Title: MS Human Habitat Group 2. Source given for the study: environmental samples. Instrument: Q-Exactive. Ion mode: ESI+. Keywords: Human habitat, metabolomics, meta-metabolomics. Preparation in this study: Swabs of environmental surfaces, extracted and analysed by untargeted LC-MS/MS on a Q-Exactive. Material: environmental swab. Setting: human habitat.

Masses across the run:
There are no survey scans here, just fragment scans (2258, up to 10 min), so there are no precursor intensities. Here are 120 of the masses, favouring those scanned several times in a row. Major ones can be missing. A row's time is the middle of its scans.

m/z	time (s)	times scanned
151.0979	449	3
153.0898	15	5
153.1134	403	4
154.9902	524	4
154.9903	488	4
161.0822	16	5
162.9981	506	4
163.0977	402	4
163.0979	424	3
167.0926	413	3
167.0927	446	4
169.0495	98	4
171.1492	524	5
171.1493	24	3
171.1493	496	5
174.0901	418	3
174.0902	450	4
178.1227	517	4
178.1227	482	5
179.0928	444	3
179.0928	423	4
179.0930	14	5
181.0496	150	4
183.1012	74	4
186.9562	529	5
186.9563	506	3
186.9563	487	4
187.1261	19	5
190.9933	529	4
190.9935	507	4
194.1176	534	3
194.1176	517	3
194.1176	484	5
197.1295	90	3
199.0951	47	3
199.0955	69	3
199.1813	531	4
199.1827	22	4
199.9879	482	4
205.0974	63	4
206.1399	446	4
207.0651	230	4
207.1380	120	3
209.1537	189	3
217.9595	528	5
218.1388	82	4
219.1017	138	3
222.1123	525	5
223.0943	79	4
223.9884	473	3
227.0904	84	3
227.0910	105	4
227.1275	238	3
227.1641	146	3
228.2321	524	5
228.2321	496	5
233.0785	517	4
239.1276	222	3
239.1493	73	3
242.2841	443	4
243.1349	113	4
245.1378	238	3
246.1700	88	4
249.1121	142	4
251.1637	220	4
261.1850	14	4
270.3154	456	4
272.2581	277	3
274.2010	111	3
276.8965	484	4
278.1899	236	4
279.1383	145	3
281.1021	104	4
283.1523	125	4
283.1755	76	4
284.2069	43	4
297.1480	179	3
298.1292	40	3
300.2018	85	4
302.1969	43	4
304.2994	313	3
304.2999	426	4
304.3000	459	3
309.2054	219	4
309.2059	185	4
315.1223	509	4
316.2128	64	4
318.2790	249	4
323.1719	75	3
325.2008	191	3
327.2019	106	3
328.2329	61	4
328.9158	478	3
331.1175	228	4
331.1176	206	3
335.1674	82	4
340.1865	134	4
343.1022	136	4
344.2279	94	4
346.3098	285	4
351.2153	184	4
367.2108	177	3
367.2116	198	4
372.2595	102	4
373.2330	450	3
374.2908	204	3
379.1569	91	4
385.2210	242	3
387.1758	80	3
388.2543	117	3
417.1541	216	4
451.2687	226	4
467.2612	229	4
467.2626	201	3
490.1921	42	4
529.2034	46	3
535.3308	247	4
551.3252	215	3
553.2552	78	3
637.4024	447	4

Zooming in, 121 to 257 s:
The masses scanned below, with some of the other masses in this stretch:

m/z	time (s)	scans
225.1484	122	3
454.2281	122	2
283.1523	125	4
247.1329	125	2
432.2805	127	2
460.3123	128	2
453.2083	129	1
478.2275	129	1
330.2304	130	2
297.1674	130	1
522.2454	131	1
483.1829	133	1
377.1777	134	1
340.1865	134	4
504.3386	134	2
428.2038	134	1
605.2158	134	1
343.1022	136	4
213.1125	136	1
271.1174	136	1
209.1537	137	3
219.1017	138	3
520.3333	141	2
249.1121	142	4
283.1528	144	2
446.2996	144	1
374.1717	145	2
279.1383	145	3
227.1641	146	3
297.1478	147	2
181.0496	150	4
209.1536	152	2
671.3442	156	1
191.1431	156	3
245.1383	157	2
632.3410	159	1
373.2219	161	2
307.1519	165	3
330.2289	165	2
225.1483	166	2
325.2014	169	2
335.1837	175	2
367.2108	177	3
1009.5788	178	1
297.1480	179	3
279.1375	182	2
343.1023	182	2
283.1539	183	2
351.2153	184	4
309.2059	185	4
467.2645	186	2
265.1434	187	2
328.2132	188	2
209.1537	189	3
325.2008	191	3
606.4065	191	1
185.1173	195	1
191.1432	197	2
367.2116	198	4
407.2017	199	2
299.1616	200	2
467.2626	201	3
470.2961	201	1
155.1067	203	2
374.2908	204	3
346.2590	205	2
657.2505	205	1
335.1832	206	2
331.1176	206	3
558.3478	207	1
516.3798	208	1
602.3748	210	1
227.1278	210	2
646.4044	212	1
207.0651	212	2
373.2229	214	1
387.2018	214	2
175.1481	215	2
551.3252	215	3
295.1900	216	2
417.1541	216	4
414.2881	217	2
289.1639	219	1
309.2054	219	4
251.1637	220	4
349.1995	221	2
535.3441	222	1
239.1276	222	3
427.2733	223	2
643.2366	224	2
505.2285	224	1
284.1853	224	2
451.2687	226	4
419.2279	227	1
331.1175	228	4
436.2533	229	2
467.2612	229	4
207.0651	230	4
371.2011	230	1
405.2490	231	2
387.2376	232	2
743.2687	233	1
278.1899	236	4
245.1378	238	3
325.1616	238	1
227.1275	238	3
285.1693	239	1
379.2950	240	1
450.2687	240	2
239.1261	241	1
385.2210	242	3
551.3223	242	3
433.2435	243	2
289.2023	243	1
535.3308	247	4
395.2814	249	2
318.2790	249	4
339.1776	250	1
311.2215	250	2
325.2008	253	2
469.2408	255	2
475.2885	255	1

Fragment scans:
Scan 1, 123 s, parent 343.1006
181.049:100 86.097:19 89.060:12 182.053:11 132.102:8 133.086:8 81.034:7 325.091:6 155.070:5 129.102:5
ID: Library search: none. Ranked ion formulas (unconfirmed): C9H20N4O8P+, score 0.19. Small ions: 89.060 C4H9O2+, 86.097 C5H12N+, 81.034 C5H5O+.

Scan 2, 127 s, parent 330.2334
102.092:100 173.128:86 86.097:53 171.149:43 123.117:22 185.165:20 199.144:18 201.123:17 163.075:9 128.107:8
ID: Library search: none. Formula: undetermined. Small ions: 123.117 C9H15+, 102.092 C5H12NO+, 86.097 C5H12N+.

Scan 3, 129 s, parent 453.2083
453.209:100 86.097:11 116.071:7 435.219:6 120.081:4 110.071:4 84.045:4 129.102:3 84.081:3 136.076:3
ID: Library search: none. Formula: undetermined. Mass differences fit C12H20O10 to 129.102. Small ions: 136.076 C8H10NO+, 129.102 C6H13N2O+, 120.081 C8H10N+, 116.071 C5H10NO2+, 86.097 C5H12N+, 84.081 C5H10N+, 84.045 C4H6NO+.

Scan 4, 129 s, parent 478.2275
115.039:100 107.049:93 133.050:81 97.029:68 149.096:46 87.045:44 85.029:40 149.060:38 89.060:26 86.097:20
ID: [M+NH4]+ of C21H32O11; a weak lead is CC(CCc1ccc(O)cc1)OC1OC(COC2OCC(O)(CO)C2O)C(O)C(O)C1O or something close to it. Likely class: Fatty Acyls.
Annotated peaks: m/z 85.029 C4H5O2+; m/z 87.045 C4H7O2+; m/z 89.060 C4H9O2+; m/z 97.029 C5H5O2+; m/z 107.049 C7H7O+; m/z 115.039 C5H7O3+; m/z 133.050 C5H9O4+; m/z 149.060 C9H9O2+; m/z 149.096 C10H13O+

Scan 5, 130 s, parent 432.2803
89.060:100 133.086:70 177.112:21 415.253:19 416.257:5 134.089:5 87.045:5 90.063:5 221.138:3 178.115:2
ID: [M+NH4]+ of C18H38O10, probably Nonaethylene glycol, OCCOCCOCCOCCOCCOCCOCCOCCOCCO. Likely class: Organooxygen compounds.
Annotated peaks: m/z 87.045 C4H7O2+; m/z 89.060 C4H9O2+; m/z 133.086 C6H13O3+; m/z 177.112 C8H17O4+; m/z 415.253 C18H39O10+ (loss of NH3)
Structure candidates for C18H38O10 [M+NH4]+, most likely first: 0.88 Nonaethylene glycol, OCCOCCOCCOCCOCCOCCOCCOCCOCCO; 0.12 other

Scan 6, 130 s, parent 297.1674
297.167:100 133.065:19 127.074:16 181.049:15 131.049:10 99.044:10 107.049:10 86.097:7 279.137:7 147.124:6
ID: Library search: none. Formula: undetermined. Small ions: 147.124 C5H15N4O+, 99.044 C5H7O2+, 86.097 C5H12N+.

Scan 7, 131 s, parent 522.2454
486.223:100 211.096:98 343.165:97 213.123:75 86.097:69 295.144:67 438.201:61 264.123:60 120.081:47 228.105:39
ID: C25H36N3O9+; most likely C25H35N3O9 as [M+H]+. No structure assigned. Likely class: Carboxylic acids and derivatives.
Annotated peaks: m/z 86.097 C5H12N+; m/z 120.081 C8H10N+; m/z 211.096 C11H15O4+; m/z 213.123 C10H17N2O3+; m/z 264.123 C14H18NO4+; m/z 295.144 C18H19N2O2+; m/z 343.165 C19H23N2O4+; m/z 438.201 C24H28N3O5+; m/z 486.223 C25H32N3O7+ (loss of 2 H2O)
Structure candidates for C25H35N3O9 [M+H]+, most likely first: 0.14 O=C(CNC(Cc1ccccc1)C(=O)N1CCCC1C(=O)N1CCCC1C(=O)O)C(O)C(O)C(O)CO (in silico); 0.04 O=C(O)C1CCCN1C(=O)C1CCCN1C(=O)C(Cc1ccccc1)NCC1(O)OC(CO)C(O)C1O (in silico); 0.82 other

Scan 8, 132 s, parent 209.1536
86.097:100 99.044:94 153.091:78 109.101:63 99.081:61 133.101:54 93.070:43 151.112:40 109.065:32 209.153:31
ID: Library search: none. Formula: undetermined. Mass differences fit C4H8 to 153.091. Small ions: 133.101 C10H13+, 109.101 C8H13+, 109.065 C7H9O+, 99.081 C6H11O+, 99.044 C5H7O2+, 93.070 C7H9+, 86.097 C5H12N+.

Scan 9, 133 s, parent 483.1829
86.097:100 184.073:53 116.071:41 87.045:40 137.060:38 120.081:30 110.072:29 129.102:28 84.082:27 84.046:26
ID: Appears at about the same time as scan 4, and the two masses fit one molecule, C21H32O11, as [M+NH4]+ there and [M+Na]+ here. Going by this scan only: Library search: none. Formula: undetermined. Small ions: 120.081 C8H10N+, 116.071 C5H10NO2+, 87.045 C4H7O2+, 86.097 C5H12N+.

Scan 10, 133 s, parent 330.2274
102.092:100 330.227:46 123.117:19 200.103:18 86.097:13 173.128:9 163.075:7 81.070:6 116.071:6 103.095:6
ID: C17H32NO5+; most likely C17H31NO5 as [M+H]+. No structure assigned. Likely class: Fatty Acyls.
Annotated peaks: m/z 81.070 C6H9+; m/z 86.097 C5H12N+; m/z 102.092 C5H12NO+; m/z 116.071 C5H10NO2+; m/z 123.117 C9H15+; m/z 163.075 C10H11O2+; m/z 330.227 C17H32NO5+ (precursor)
Structure candidates for C17H31NO5 [M+H]+, most likely first: 0.20 CCOC(=O)CCC(=O)OC1CC(C)(C)N(CCO)C(C)(C)C1 (in silico); 0.03 CCOC(=O)CCC(=O)OC(C)N1C(C)(C)CC(O)CC1(C)C; 0.77 other

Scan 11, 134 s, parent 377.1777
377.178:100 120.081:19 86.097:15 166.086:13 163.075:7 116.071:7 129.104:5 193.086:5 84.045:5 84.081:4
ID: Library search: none. Formula: undetermined. Small ions: 120.081 C8H10N+, 116.071 C5H10NO2+, 86.097 C5H12N+, 84.081 C5H10N+, 84.045 C4H6NO+.

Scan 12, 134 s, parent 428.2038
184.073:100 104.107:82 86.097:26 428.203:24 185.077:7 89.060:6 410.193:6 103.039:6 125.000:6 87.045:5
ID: Probably LPC 9:1;O2, C17H34NO9P, as [M+H]+.
Annotated peaks: m/z 86.097 C5H12N+; m/z 87.045 C4H7O2+; m/z 89.060 C4H9O2+; m/z 103.039 C4H7O3+; m/z 104.107 C5H14NO+; m/z 125.000 C2H6O4P+; m/z 184.073 C5H15NO4P+; m/z 410.193 C17H33NO8P+ (loss of H2O); m/z 428.203 C17H35NO9P+ (precursor)

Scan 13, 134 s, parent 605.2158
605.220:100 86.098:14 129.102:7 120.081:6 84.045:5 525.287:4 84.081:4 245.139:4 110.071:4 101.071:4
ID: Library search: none. Formula: undetermined. Small ions: 120.081 C8H10N+, 101.071 C4H9N2O+, 84.081 C5H10N+, 84.045 C4H6NO+.

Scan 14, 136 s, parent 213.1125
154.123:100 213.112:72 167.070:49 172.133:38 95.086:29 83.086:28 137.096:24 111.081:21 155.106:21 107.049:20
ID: The ion is C11H17O4+.
Annotated peaks: m/z 83.086 C6H11+; m/z 95.086 C7H11+; m/z 107.049 C7H7O+; m/z 111.081 C7H11O+; m/z 137.096 C9H13O+ (loss of C2H4O3); m/z 155.106 C9H15O2+ (loss of C2H2O2); m/z 167.070 C9H11O3+ (loss of C2H6O); m/z 213.112 C11H17O4+ (precursor)
Structure candidates for C11H16O4 [M+H]+, most likely first: 0.20 8-oxo-8-prop-2-ynoxyoctanoic acid, C#CCOC(=O)CCCCCCC(=O)O; 0.80 other

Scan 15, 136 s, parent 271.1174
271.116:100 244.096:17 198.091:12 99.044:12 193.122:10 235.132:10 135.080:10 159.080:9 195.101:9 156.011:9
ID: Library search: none. Formula: undetermined. Small ions: 99.044 C5H7O2+.

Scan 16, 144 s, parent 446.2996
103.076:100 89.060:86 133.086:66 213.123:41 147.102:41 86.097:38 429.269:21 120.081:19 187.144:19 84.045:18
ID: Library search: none. Formula: undetermined. Small ions: 120.081 C8H10N+, 103.076 C5H11O2+, 89.060 C4H9O2+, 86.097 C5H12N+, 84.045 C4H6NO+.

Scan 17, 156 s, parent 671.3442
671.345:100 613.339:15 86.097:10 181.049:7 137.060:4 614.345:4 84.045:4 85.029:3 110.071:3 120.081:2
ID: Best ion formula, uncertain: C38H47N4O7+.
Annotated peaks: m/z 84.045 C4H6NO+; m/z 85.029 C4H5O2+; m/z 86.097 C5H12N+; m/z 110.071 C5H8N3+; m/z 120.081 C8H10N+; m/z 137.060 C8H9O2+; m/z 181.049 C9H9O4+; m/z 613.339 C36H45N4O5+ (loss of C2H2O2); m/z 671.345 C38H47N4O7+ (precursor)

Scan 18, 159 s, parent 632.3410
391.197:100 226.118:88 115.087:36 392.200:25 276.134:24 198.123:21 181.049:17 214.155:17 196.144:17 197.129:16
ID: Best ion formula, uncertain: C30H46N7O8+.
Annotated peaks: m/z 115.087 C5H11N2O+; m/z 181.049 C9H9O4+; m/z 196.144 C10H18N3O+; m/z 197.129 C10H17N2O2+; m/z 198.123 C9H16N3O2+; m/z 214.155 C10H20N3O2+; m/z 226.118 C10H16N3O3+; m/z 276.134 C14H18N3O3+; m/z 391.197 C19H27N4O5+
Structure candidates for C30H45N7O8 [M+H]+, most likely first: 0.04 CC(C)CC(NC(=O)C(CCC(N)=O)NC(=O)C1CCCN1C(=O)C(N)Cc1ccc(O)cc1)C(=O)NC(C=O)CCC(N)=O; 0.03 CC(C)CC(NC(=O)C(CCC(N)=O)NC(=O)C(CCC(N)=O)NC(=O)C1CCCN1)C(=O)NC(Cc1ccccc1)C(=O)O; 0.03 CCC(C)C(N)C(=O)N1CCCC1C(=O)NC(CCC(N)=O)C(=O)NC(Cc1ccccc1)C(=O)NC(CCC(N)=O)C(=O)O (in silico); 0.90 other

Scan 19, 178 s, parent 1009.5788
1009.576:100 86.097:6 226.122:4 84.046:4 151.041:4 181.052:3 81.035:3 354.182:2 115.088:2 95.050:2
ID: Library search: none. Formula: undetermined. Small ions: 115.088 C5H11N2O+, 86.097 C5H12N+.

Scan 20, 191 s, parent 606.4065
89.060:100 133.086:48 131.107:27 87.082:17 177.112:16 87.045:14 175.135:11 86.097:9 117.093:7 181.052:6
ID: C27H60NO13+; most likely C27H56O13 as [M+NH4]+. No structure assigned. Likely class: Organooxygen compounds.
Annotated peaks: m/z 87.045 C4H7O2+; m/z 89.060 C4H9O2+; m/z 131.107 C7H15O2+; m/z 133.086 C6H13O3+; m/z 175.135 C12H17N+•; m/z 177.112 C8H17O4+
Structure candidates for C27H56O13 [M+NH4]+, most likely first: 0.28 CCCOCCOCCOCCOCCOCCOCCOCCOCCOCCOCCOCCOCCO; 0.24 CC(C)OCCOCCOCCOCCOCCOCCOCCOCCOCCOCCOCCOCCO; 0.48 other

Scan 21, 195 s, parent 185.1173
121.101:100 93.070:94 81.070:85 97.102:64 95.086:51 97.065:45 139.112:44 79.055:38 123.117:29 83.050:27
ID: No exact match. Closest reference: Brassylic acid, O=C(O)CCCCCCCCCCCC(=O)O ([M+H-H2O]+ 227.1642), shifted by -42.0470 (-C3H6). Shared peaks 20, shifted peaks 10. Ion formula C10H17O3+. The scaffold is a hypothesis.
Annotated peaks: m/z 79.055 C6H7+; m/z 81.070 C6H9+; m/z 83.050 C5H7O+; m/z 93.070 C7H9+ (loss of C3H8O3); m/z 95.086 C7H11+ (loss of C3H6O3); m/z 97.065 C6H9O+ (loss of C4H8O2); m/z 97.102 C7H13+ (loss of C3H4O3); m/z 121.101 C9H13+ (loss of CH2O2 + H2O); m/z 123.117 C9H15+ (loss of CH2O3); m/z 139.112 C9H15O+ (loss of CH2O2)

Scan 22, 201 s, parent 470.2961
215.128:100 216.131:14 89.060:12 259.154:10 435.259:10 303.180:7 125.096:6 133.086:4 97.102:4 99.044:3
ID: C21H44NO10+; most likely C21H40O10 as [M+NH4]+. No structure assigned.
Annotated peaks: m/z 89.060 C4H9O2+; m/z 97.102 C7H13+; m/z 133.086 C6H13O3+; m/z 215.128 C11H19O4+; m/z 435.259 C21H39O9+ (loss of H2O + NH3)
Structure candidates for C21H40O10 [M+NH4]+, most likely first: 0.19 O=C(O)CCCCCCCC(=O)OCCOCCOCCOCCOCCOCCO (in silico); 0.81 other

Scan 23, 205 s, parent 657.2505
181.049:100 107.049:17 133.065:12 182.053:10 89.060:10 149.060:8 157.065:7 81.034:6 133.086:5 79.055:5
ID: The ion is C34H41O13+. Likely class: Tannins.
Annotated peaks: m/z 79.055 C6H7+; m/z 81.034 C5H5O+; m/z 89.060 C4H9O2+; m/z 107.049 C7H7O+; m/z 133.065 C9H9O+; m/z 133.086 C6H13O3+; m/z 149.060 C9H9O2+; m/z 157.065 C11H9O+; m/z 181.049 C9H9O4+

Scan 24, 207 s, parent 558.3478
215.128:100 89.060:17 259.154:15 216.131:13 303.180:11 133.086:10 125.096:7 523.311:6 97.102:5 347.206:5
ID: C25H52NO12+; most likely C25H48O12 as [M+NH4]+. No structure assigned.
Annotated peaks: m/z 89.060 C4H9O2+; m/z 97.102 C7H13+; m/z 133.086 C6H13O3+; m/z 215.128 C11H19O4+; m/z 259.154 C13H23O5+; m/z 303.180 C15H27O6+; m/z 523.311 C25H47O11+ (loss of H2O + NH3)
Structure candidates for C25H48O12 [M+NH4]+, most likely first: 0.09 O=C(O)CCCCCCCC(=O)OCCOCCOCCOCCOCCOCCOCCOCCO (in silico); 0.04 O=C(CCCCCCCC(=O)OCCOCCOCCOCCO)OCCOCCOCCOCCO (in silico); 0.87 other

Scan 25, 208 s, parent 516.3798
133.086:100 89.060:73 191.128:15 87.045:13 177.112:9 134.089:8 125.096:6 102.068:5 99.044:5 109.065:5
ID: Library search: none. Formula: undetermined. Small ions: 99.044 C5H7O2+, 89.060 C4H9O2+, 87.045 C4H7O2+.

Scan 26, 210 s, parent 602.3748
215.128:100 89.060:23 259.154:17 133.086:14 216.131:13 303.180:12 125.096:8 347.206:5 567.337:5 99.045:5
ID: C27H56NO13+; most likely C27H52O13 as [M+NH4]+. No structure assigned.
Annotated peaks: m/z 89.060 C4H9O2+; m/z 99.045 C5H7O2+; m/z 133.086 C6H13O3+; m/z 215.128 C11H19O4+; m/z 259.154 C13H23O5+; m/z 303.180 C15H27O6+; m/z 567.337 C27H51O12+ (loss of H2O + NH3)
Structure candidates for C27H52O13 [M+NH4]+, most likely first: 0.15 O=C(O)CCCCCCCC(=O)OCCOCCOCCOCCOCCOCCOCCOCCOCCO (in silico); 0.07 O=C(CCCCCCCC(=O)OCCOCCOCCOCCOCCO)OCCOCCOCCOCCO (in silico); 0.78 other

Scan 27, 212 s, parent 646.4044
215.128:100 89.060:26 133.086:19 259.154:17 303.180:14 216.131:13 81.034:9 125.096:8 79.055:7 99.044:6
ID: C29H60NO14+; most likely C29H56O14 as [M+NH4]+. No structure assigned.
Annotated peaks: m/z 79.055 C6H7+; m/z 81.034 C5H5O+; m/z 89.060 C4H9O2+; m/z 99.044 C5H7O2+; m/z 133.086 C6H13O3+; m/z 215.128 C11H19O4+; m/z 259.154 C13H23O5+; m/z 303.180 C15H27O6+
Structure candidates for C29H56O14 [M+NH4]+, most likely first: 0.16 O=C(O)CCCCCCCC(=O)OCCOCCOCCOCCOCCOCCOCCOCCOCCOCCO (in silico); 0.84 other

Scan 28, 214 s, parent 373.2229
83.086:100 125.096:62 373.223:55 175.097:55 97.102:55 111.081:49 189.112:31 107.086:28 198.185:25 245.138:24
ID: The ion is C19H33O7+. Another ion of the same compound would help confirm this.
Annotated peaks: m/z 83.086 C6H11+; m/z 97.102 C7H13+; m/z 107.086 C8H11+; m/z 111.081 C7H11O+; m/z 175.097 C8H15O4+; m/z 189.112 C9H17O4+; m/z 245.138 C12H21O5+; m/z 373.223 C19H33O7+ (precursor)

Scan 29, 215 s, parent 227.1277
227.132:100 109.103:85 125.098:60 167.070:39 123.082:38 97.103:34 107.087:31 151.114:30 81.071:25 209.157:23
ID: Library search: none. Formula: undetermined.

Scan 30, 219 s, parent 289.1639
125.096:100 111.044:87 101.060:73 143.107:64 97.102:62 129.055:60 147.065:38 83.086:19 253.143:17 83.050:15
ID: The ion is C14H25O6+.
Annotated peaks: m/z 83.050 C5H7O+; m/z 83.086 C6H11+; m/z 97.102 C7H13+; m/z 101.060 C5H9O2+; m/z 111.044 C6H7O2+; m/z 129.055 C6H9O3+; m/z 143.107 C8H15O2+; m/z 147.065 C6H11O4+; m/z 253.143 C14H21O4+ (loss of 2 H2O)

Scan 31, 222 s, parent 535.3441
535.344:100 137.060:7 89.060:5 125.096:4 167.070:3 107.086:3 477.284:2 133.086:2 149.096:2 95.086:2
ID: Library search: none. Formula: undetermined. Small ions: 149.096 C10H13O+, 107.086 C8H11+, 95.086 C7H11+, 89.060 C4H9O2+.

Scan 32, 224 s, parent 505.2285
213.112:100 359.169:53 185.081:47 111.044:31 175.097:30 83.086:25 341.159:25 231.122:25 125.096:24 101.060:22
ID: Best ion formula, uncertain: C23H37O12+.
Annotated peaks: m/z 83.086 C6H11+; m/z 101.060 C5H9O2+; m/z 111.044 C6H7O2+; m/z 175.097 C8H15O4+; m/z 185.081 C9H13O4+; m/z 213.112 C11H17O4+; m/z 231.122 C11H19O5+; m/z 341.159 C17H25O7+; m/z 359.169 C17H27O8+

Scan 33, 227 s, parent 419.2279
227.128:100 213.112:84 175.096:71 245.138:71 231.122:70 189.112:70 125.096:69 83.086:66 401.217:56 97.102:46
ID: The ion is C20H35O9+. Another ion of the same compound would help confirm this.
Annotated peaks: m/z 83.086 C6H11+; m/z 97.102 C7H13+; m/z 175.096 C8H15O4+; m/z 189.112 C9H17O4+; m/z 213.112 C11H17O4+; m/z 227.128 C12H19O4+; m/z 231.122 C11H19O5+; m/z 245.138 C12H21O5+; m/z 401.217 C20H33O8+ (loss of H2O)

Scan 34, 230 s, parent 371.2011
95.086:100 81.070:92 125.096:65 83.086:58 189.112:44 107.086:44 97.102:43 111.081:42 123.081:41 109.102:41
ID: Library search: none. Ranked ion formulas (unconfirmed): C18H31N2O4S+, score 0.11. Small ions: 123.081 C8H11O+, 111.081 C7H11O+, 109.102 C8H13+, 107.086 C8H11+, 97.102 C7H13+, 95.086 C7H11+, 83.086 C6H11+, 81.070 C6H9+.

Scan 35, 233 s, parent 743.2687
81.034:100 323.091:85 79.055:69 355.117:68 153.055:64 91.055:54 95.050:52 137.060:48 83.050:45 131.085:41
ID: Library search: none. Ranked ion formulas (unconfirmed): C41H43O13+, score 0.52. If right, neutral C41H42O13, [M+H]+. Assuming C41H43O13+: fragment formulas: 355.117 C20H19O6+, 323.091 C19H15O5+, 153.055 C8H9O3+, 137.060 C8H9O2+, 131.085 C10H11+, 95.050 C6H7O+, 91.055 C7H7+, 83.050 C5H7O+, 81.034 C5H5O+, 79.055 C6H7+.

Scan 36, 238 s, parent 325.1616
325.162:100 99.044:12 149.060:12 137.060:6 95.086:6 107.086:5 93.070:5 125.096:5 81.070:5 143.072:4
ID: The ion is C15H26NaO6+. Another ion of the same compound would help confirm this.
Annotated peaks: m/z 81.070 C6H9+; m/z 93.070 C7H9+; m/z 95.086 C7H11+; m/z 99.044 C5H7O2+; m/z 107.086 C8H11+; m/z 137.060 C8H9O2+; m/z 149.060 C9H9O2+; m/z 325.162 C15H26NaO6+ (precursor)

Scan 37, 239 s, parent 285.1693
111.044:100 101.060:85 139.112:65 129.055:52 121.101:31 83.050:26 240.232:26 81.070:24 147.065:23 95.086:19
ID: The ion is C15H25O5+.
Annotated peaks: m/z 81.070 C6H9+; m/z 83.050 C5H7O+; m/z 95.086 C7H11+; m/z 101.060 C5H9O2+; m/z 111.044 C6H7O2+; m/z 121.101 C9H13+; m/z 129.055 C6H9O3+; m/z 139.112 C9H15O+; m/z 147.065 C6H11O4+

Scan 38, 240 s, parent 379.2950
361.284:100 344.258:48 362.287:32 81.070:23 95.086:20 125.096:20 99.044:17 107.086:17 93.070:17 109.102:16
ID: Best ion formula, uncertain: C22H39N2O3+.
Annotated peaks: m/z 81.070 C6H9+; m/z 93.070 C7H9+; m/z 95.086 C7H11+; m/z 99.044 C5H7O2+; m/z 107.086 C8H11+; m/z 109.102 C8H13+; m/z 344.258 C22H34NO2+ (loss of H2O + NH3); m/z 361.284 C22H37N2O2+ (loss of H2O)

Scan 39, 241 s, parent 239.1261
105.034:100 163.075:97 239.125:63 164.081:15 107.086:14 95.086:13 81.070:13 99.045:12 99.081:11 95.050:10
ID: C11H20NaO4+; most likely C11H20O4 as [M+Na]+. No structure assigned. Another ion of the same compound would help confirm this.
Annotated peaks: m/z 81.070 C6H9+; m/z 95.050 C6H7O+; m/z 95.086 C7H11+; m/z 99.045 C5H7O2+; m/z 99.081 C6H11O+; m/z 105.034 C7H5O+; m/z 107.086 C8H11+; m/z 239.125 C11H20NaO4+ (precursor)

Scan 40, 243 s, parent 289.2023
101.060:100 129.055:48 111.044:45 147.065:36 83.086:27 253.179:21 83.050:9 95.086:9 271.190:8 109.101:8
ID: C15H29O5+; most likely C15H28O5 as [M+H]+. No structure assigned.
Annotated peaks: m/z 83.050 C5H7O+; m/z 83.086 C6H11+; m/z 95.086 C7H11+; m/z 101.060 C5H9O2+; m/z 109.101 C8H13+; m/z 111.044 C6H7O2+; m/z 129.055 C6H9O3+; m/z 147.065 C6H11O4+; m/z 253.179 C15H25O3+ (loss of 2 H2O); m/z 271.190 C15H27O4+ (loss of H2O)
Structure candidates for C15H28O5 [M+H]+, most likely first: 0.25 6-(9-hydroxynonoxy)-6-oxohexanoic acid, O=C(O)CCCCC(=O)OCCCCCCCCCO; 0.75 other

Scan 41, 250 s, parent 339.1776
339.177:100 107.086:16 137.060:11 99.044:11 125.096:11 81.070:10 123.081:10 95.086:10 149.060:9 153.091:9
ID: The ion is C16H28NaO6+. Another ion of the same compound would help confirm this.
Annotated peaks: m/z 81.070 C6H9+; m/z 95.086 C7H11+; m/z 99.044 C5H7O2+; m/z 107.086 C8H11+; m/z 123.081 C8H11O+; m/z 137.060 C8H9O2+; m/z 149.060 C9H9O2+; m/z 153.091 C9H13O2+; m/z 339.177 C16H28NaO6+ (precursor)

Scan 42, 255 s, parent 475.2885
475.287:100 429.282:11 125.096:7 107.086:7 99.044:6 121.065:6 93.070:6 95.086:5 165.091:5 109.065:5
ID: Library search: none. Ranked ion formulas (unconfirmed): C28H43O4S+, score 0.36. Mass differences fit CH2O2 to 429.282. Small ions: 121.065 C8H9O+, 109.065 C7H9O+, 107.086 C8H11+, 99.044 C5H7O2+, 95.086 C7H11+, 93.070 C7H9+.

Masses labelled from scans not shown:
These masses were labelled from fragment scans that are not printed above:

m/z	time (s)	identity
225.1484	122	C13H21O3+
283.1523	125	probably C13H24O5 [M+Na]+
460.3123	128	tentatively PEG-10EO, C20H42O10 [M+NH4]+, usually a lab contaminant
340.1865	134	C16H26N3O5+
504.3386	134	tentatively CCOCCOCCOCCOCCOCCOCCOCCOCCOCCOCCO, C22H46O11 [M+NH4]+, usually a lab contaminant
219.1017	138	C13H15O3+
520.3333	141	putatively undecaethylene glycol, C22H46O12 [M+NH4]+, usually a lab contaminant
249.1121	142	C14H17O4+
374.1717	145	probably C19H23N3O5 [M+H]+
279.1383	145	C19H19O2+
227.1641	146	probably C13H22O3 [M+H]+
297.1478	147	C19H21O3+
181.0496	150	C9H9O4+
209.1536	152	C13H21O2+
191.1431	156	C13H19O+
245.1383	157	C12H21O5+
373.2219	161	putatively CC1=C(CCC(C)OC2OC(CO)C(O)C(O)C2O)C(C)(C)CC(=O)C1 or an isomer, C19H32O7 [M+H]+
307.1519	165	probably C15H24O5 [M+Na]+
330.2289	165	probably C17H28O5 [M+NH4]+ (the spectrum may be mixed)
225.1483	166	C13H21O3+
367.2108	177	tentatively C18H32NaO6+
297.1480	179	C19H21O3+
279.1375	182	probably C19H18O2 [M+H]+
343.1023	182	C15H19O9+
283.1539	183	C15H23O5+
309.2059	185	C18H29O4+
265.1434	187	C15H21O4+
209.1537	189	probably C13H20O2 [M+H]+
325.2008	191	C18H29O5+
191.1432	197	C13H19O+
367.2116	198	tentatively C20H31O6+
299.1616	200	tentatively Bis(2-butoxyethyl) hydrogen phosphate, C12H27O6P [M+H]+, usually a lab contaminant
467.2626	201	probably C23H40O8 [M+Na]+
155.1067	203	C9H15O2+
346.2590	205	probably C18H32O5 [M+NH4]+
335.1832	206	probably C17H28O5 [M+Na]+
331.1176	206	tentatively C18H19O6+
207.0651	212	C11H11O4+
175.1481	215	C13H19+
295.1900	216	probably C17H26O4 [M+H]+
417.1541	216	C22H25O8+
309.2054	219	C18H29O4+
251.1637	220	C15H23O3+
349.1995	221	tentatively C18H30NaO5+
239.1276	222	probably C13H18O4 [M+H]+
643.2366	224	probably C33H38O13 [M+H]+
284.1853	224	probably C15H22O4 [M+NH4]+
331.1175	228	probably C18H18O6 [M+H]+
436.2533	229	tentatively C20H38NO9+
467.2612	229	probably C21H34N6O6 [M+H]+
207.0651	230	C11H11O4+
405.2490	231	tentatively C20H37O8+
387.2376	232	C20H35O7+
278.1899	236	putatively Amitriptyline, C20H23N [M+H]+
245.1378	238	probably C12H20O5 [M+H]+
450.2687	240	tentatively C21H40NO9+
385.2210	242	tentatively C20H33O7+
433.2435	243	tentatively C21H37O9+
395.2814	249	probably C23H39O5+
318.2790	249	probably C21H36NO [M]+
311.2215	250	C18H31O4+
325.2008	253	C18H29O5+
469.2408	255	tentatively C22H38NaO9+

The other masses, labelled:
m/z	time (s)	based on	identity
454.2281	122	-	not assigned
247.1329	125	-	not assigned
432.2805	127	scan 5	likely Nonaethylene glycol, C18H38O10 [M+NH4]+, usually a lab contaminant
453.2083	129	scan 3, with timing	probably [M+K]+ of the molecule that gives 432.2805 (likely Nonaethylene glycol), usually a lab contaminant
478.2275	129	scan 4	tentatively CC(CCc1ccc(O)cc1)OC1OC(COC2OCC(O)(CO)C2O)C(O)C(O)C1O or an isomer, C21H32O11 [M+NH4]+
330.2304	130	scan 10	probably C17H31NO5 [M+H]+
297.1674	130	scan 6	not assigned
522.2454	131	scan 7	probably C25H35N3O9 [M+H]+
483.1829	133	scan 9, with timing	probably [M+Na]+ of the molecule that gives 478.2275 (C21H32O11)
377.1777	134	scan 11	not assigned
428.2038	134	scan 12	likely LPC 9:1;O2, C17H34NO9P [M+H]+
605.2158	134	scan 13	not assigned
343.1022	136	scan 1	not assigned
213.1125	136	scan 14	C11H17O4+
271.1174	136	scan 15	not assigned
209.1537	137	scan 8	not assigned
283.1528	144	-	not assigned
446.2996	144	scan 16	not assigned
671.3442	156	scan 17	tentatively C38H47N4O7+
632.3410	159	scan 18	tentatively C30H46N7O8+
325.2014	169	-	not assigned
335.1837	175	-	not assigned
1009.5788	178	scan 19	not assigned
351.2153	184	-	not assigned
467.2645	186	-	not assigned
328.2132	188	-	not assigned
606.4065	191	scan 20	probably C27H56O13 [M+NH4]+
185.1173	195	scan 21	C10H17O3+
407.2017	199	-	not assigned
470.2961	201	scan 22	probably C21H40O10 [M+NH4]+
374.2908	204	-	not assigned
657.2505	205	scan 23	C34H41O13+
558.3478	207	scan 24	probably C25H48O12 [M+NH4]+
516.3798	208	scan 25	not assigned
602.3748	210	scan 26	probably C27H52O13 [M+NH4]+
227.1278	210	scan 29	not assigned
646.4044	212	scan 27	probably C29H56O14 [M+NH4]+
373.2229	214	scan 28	probably C19H33O7+
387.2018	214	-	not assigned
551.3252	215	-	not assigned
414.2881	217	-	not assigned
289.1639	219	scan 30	C14H25O6+
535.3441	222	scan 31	not assigned
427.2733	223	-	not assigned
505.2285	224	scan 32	tentatively C23H37O12+
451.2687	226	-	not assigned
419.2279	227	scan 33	probably C20H35O9+
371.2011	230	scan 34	not assigned
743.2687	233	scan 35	not assigned
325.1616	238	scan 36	probably C15H26NaO6+
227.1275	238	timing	probably [M+H-H2O]+ of the molecule that gives 245.1378 (C12H20O5)
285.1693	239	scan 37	C15H25O5+
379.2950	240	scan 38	tentatively C22H39N2O3+
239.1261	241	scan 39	probably C11H20O4 [M+Na]+
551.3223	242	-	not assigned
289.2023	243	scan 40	probably C15H28O5 [M+H]+
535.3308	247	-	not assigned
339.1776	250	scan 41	probably C16H28NaO6+
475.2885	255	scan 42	not assigned

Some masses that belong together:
- At 127 s, 2 masses probably come from one molecule, likely Nonaethylene glycol (C18H38O10), usually a lab contaminant: 432.2805 [M+NH4]+ and 453.2083 [M+K]+.
- At 129 s, 2 masses probably come from one molecule, tentatively CC(CCc1ccc(O)cc1)OC1OC(COC2OCC(O)(CO)C2O)C(O)C(O)C1O or an isomer (C21H32O11): 478.2275 [M+NH4]+ and 483.1829 [M+Na]+.
- At 238 s, 2 masses probably come from one molecule, C12H20O5: 245.1378 [M+H]+ and 227.1275 [M+H-H2O]+.